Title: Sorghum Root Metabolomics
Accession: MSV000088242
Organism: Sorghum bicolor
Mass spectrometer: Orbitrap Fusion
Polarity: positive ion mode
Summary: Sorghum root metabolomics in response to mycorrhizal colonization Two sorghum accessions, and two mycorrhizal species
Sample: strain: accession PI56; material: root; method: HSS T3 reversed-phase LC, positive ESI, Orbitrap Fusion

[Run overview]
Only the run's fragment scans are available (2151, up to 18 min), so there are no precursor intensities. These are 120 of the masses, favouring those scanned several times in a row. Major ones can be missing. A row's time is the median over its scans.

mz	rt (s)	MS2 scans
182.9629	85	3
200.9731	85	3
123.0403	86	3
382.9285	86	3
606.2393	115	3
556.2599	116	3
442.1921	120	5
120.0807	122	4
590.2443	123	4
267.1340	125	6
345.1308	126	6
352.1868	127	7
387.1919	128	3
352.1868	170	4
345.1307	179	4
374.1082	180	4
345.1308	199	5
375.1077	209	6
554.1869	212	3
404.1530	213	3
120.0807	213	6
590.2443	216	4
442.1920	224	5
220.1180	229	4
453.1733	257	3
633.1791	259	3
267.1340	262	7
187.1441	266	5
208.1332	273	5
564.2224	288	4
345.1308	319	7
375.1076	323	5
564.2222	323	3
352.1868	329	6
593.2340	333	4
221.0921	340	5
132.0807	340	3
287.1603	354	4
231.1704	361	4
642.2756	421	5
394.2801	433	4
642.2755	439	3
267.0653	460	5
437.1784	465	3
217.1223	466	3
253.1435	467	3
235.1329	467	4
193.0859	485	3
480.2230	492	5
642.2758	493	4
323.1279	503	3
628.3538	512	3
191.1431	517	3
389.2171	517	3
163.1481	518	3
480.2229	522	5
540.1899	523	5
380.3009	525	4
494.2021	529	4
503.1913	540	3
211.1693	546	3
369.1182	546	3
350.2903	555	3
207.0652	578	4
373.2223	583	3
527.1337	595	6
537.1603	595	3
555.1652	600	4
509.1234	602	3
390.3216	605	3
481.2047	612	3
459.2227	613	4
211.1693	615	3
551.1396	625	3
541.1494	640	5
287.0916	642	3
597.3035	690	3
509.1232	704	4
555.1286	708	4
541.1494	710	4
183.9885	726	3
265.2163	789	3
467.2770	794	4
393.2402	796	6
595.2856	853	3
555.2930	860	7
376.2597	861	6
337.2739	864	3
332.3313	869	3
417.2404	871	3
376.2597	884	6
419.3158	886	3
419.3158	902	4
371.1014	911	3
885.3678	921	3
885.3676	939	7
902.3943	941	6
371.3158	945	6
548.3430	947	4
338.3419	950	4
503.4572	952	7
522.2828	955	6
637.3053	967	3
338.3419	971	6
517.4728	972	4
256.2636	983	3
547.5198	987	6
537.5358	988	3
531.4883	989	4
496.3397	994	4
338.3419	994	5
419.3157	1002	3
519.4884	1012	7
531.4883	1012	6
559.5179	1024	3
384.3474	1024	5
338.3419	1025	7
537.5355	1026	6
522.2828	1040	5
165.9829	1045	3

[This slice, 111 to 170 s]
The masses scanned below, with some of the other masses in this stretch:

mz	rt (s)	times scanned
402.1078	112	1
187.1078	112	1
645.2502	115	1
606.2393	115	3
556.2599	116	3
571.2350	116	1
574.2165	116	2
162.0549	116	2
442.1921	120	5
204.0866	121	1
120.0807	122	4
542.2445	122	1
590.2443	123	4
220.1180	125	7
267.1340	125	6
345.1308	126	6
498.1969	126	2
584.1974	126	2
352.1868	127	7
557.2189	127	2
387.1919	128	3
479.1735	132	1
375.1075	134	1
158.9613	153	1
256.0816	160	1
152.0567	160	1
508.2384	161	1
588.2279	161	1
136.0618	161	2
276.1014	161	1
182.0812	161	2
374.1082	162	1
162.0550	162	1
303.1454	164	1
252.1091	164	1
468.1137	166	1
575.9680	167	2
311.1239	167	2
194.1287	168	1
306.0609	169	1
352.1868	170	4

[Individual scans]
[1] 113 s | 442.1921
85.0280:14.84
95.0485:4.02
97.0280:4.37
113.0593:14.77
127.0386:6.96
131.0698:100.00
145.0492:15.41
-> Ion C17H32NO12+, likely [M+NH4]+ of C17H28O12; structure open. (p = 0.99).
Peaks:
- m/z 85.0280 C4H5O2+
- m/z 95.0485 C6H7O+
- m/z 97.0280 C5H5O2+
- m/z 113.0593 C6H9O2+
- m/z 127.0386 C6H7O3+
- m/z 131.0698 C6H11O3+
- m/z 145.0492 C6H9O4+

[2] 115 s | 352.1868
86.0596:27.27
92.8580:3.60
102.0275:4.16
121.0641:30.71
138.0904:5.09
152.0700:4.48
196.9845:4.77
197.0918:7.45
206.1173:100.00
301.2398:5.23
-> Ion C17H26N3O5+, likely [M+H]+ of C17H25N3O5; structure open. (p = 0.98). Likely class: Carboxylic acids and derivatives.
Possible structures for C17H25N3O5 [M+H]+ (probability):
- NC(CCC(=O)NCCCC(=O)NCCc1ccc(O)cc1)C(=O)O (in silico) 0.22
- something else 0.78
Peaks:
- m/z 86.0596 C4H8NO+
- m/z 121.0641 C8H9O+
- m/z 138.0904 C8H12NO+
- m/z 152.0700 C8H10NO2+
- m/z 197.0918 C9H13N2O3+
- m/z 206.1173 C12H16NO2+

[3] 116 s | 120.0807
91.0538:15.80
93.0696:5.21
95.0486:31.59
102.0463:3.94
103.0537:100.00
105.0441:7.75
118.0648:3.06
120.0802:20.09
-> Composition C8H10N+; not identified further. (p = 1.00).
Peaks:
- m/z 91.0538 C7H7+ (CH3N lost)
- m/z 93.0696 C7H9+ (HCN lost)
- m/z 103.0537 C8H7+ (NH3 lost)
- m/z 120.0802 C8H10N+ precursor

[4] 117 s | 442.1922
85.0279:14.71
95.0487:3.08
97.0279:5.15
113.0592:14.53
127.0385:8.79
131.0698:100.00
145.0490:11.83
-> Ion C17H32NO12+, likely [M+NH4]+ of C17H28O12; structure open. (p = 0.99).
Peaks:
- m/z 85.0279 C4H5O2+
- m/z 97.0279 C5H5O2+
- m/z 113.0592 C6H9O2+
- m/z 127.0385 C6H7O3+
- m/z 131.0698 C6H11O3+
- m/z 145.0490 C6H9O4+

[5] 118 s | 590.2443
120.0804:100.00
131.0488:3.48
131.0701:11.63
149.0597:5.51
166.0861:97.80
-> Composition C26H40NO14+; not identified further. (p = 0.99). Likely class: Carboxylic acids and derivatives.
Peaks:
- m/z 120.0804 C8H10N+
- m/z 131.0701 C6H11O3+
- m/z 149.0597 C9H9O2+
- m/z 166.0861 C9H12NO2+

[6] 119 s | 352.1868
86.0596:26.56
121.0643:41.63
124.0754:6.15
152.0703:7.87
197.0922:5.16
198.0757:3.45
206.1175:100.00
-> Ion C17H26N3O5+, likely [M+H]+ of C17H25N3O5; structure open. (p = 0.99). Likely class: Carboxylic acids and derivatives.
Possible structures for C17H25N3O5 [M+H]+ (probability):
- NC(CCC(=O)NCCCC(=O)NCCc1ccc(O)cc1)C(=O)O (in silico) 0.22
- something else 0.78
Peaks:
- m/z 86.0596 C4H8NO+
- m/z 121.0643 C8H9O+
- m/z 124.0754 C7H10NO+
- m/z 152.0703 C8H10NO2+
- m/z 197.0922 C9H13N2O3+
- m/z 206.1175 C12H16NO2+

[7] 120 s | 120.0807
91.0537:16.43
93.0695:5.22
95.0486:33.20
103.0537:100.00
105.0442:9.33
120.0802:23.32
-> Composition C8H10N+; not identified further. (p = 1.00).
Peaks:
- m/z 91.0537 C7H7+ (CH3N lost)
- m/z 93.0695 C7H9+ (HCN lost)
- m/z 103.0537 C8H7+ (NH3 lost)
- m/z 120.0802 C8H10N+ precursor

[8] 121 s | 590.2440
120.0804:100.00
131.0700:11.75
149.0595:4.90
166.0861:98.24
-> Composition C26H40NO14+; not identified further. (p = 0.99). Likely class: Carboxylic acids and derivatives.
Peaks:
- m/z 120.0804 C8H10N+
- m/z 131.0700 C6H11O3+
- m/z 149.0595 C9H9O2+
- m/z 166.0861 C9H12NO2+

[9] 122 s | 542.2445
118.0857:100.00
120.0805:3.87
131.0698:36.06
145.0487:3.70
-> Tentative composition C22H40NO14+. (p = 0.53).
Peaks:
- m/z 118.0857 C5H12NO2+
- m/z 131.0698 C6H11O3+

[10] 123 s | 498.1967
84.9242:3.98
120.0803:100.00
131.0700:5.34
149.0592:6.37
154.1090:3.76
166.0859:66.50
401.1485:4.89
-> Composition C23H32NO11+; not identified further. (p = 0.94).
Peaks:
- m/z 120.0803 C8H10N+
- m/z 131.0700 C6H11O3+
- m/z 149.0592 C9H9O2+
- m/z 166.0859 C9H12NO2+

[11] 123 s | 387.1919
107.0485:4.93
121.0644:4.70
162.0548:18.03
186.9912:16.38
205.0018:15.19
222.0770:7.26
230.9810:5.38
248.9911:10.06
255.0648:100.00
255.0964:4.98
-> Composition C21H27N2O5+; not identified further. (p = 0.94).
Possible structures for C21H26N2O5 [M+H]+ (probability):
- Olodaterol, COc1ccc(CC(C)(C)NCC(O)c2cc(O)cc3c2OCC(=O)N3)cc1 0.15
- something else 0.85
Peaks:
- m/z 107.0485 C7H7O+
- m/z 121.0644 C8H9O+
- m/z 162.0548 C9H8NO2+
- m/z 255.0648 C15H11O4+
- m/z 255.0964 C11H15N2O5+

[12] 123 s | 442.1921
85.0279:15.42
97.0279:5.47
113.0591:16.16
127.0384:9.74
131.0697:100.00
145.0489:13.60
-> Ion C17H32NO12+, likely [M+NH4]+ of C17H28O12; structure open. (p = 0.98).
Peaks:
- m/z 85.0279 C4H5O2+
- m/z 97.0279 C5H5O2+
- m/z 113.0591 C6H9O2+
- m/z 127.0384 C6H7O3+
- m/z 131.0697 C6H11O3+
- m/z 145.0489 C6H9O4+

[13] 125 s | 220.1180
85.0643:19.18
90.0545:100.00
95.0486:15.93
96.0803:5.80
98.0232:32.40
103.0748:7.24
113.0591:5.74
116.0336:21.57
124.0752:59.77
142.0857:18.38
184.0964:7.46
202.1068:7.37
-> Level 2: pantothenic acid | C9H17NO5 | [M+H]+ | N(CCC(=O)O)C(=O)C(O)C(C)(C)CO No standard was run, so an isomer is possible. Belongs to Organic oxygen compounds / Organooxygen compounds.
Peaks:
- m/z 85.0643 C5H9O+
- m/z 90.0545 C3H8NO2+
- m/z 95.0486 C6H7O+
- m/z 98.0232 C4H4NO2+
- m/z 116.0336 C4H6NO3+ (*C(=O)NCCC(=O)O)
- m/z 124.0752 C7H10NO+
- m/z 142.0857 C7H12NO2+ (C2H6O3 lost)
- m/z 184.0964 C9H14NO3+ (2 H2O lost)
- m/z 202.1068 C9H16NO4+ (H2O lost)

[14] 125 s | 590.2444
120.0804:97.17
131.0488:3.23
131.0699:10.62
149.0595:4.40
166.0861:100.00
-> Composition C26H40NO14+; not identified further. (p = 0.99). Likely class: Carboxylic acids and derivatives.
Peaks:
- m/z 120.0804 C8H10N+
- m/z 131.0699 C6H11O3+
- m/z 149.0595 C9H9O2+
- m/z 166.0861 C9H12NO2+

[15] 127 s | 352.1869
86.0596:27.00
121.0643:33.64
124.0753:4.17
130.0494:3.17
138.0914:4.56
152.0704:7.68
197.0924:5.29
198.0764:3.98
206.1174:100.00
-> Ion C17H26N3O5+, likely [M+H]+ of C17H25N3O5; structure open. (p = 0.99).
Possible structures for C17H25N3O5 [M+H]+ (probability):
- NC(CCC(=O)NCCCC(=O)NCCc1ccc(O)cc1)C(=O)O (in silico) 0.22
- something else 0.78
Peaks:
- m/z 86.0596 C4H8NO+
- m/z 121.0643 C8H9O+
- m/z 124.0753 C7H10NO+
- m/z 138.0914 C8H12NO+
- m/z 152.0704 C8H10NO2+
- m/z 197.0924 C9H13N2O3+
- m/z 206.1174 C12H16NO2+

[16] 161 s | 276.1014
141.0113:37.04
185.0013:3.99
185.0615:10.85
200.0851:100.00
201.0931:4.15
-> Level 4: C10H17N3O4S | [M+H]+.
Peaks:
- m/z 141.0113 C5H5N2OS+
- m/z 185.0615 C9H13O2S+ (CH5N3O2 lost)
- m/z 200.0851 C8H14N3OS+ (C2H4O3 lost)

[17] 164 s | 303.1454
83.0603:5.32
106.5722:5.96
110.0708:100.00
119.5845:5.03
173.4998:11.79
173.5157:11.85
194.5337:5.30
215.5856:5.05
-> Ion C15H19N4O3+, likely [M+H]+ of C15H18N4O3; structure open. (p = 0.91). Likely class: Carboxylic acids and derivatives. This scan alone may not settle the call.
Possible structures for C15H18N4O3 [M+H]+ (probability):
- Histidinyl-Phenylalanine, NC(Cc1cnc[nH]1)C(=O)NC(Cc1ccccc1)C(=O)O 0.22
- something else 0.78
Peaks:
- m/z 83.0603 C4H7N2+
- m/z 110.0708 C5H8N3+

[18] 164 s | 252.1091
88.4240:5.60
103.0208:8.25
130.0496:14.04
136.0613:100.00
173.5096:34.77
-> Ion C10H14N5O3+, likely [M+H]+ of C10H13N5O3; structure open. (p = 0.84).
Possible structures for C10H13N5O3 [M+H]+ (probability):
- cordycepin, Nc1ncnc2c1ncn2C1OC(CO)CC1O 0.27
- 5'-deoxyadenosine, CC1OC(n2cnc3c(N)ncnc32)C(O)C1O 0.04
- something else 0.69
Peaks:
- m/z 130.0496 C5H8NO3+
- m/z 136.0613 C5H6N5+

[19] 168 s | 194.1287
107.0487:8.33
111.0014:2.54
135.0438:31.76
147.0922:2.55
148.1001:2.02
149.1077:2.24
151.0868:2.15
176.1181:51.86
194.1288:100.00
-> Composition C10H16N3O+; not identified further. (p = 0.98).
Peaks:
- m/z 107.0487 C7H7O+ (C3H9N3 lost)
- m/z 149.1077 C9H13N2+ (CH3NO lost)
- m/z 151.0868 C8H11N2O+ (C2H5N lost)
- m/z 176.1181 C10H14N3+ (H2O lost)
- m/z 194.1288 C10H16N3O+ precursor

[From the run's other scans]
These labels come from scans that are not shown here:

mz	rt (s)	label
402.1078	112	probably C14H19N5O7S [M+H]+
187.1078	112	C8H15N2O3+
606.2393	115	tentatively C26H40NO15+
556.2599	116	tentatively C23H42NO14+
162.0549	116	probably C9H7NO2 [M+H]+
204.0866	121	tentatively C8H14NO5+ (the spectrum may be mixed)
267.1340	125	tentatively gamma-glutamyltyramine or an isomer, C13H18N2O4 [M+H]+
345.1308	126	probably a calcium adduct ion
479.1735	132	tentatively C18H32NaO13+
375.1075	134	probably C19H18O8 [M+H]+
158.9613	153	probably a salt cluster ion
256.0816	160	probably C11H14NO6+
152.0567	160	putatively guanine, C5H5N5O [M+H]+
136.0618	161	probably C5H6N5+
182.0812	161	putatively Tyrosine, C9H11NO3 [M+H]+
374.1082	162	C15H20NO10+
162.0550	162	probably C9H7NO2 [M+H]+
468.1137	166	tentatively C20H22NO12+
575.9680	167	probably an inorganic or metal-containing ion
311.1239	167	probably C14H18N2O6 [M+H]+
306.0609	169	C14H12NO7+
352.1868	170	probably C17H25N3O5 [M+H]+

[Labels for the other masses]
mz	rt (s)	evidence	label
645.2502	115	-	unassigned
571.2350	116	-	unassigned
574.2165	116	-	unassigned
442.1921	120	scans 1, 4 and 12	probably C17H28O12 [M+NH4]+
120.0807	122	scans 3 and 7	C8H10N+
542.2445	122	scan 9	tentatively C22H40NO14+
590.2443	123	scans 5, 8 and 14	C26H40NO14+
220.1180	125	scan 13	putatively pantothenic acid, C9H17NO5 [M+H]+
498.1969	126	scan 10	C23H32NO11+
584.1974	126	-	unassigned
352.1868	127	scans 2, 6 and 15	probably C17H25N3O5 [M+H]+
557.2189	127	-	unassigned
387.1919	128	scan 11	C21H27N2O5+
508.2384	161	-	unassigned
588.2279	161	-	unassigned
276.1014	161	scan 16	probably C10H17N3O4S [M+H]+
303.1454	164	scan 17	probably C15H18N4O3 [M+H]+
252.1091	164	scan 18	probably C10H13N5O3 [M+H]+
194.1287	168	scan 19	C10H16N3O+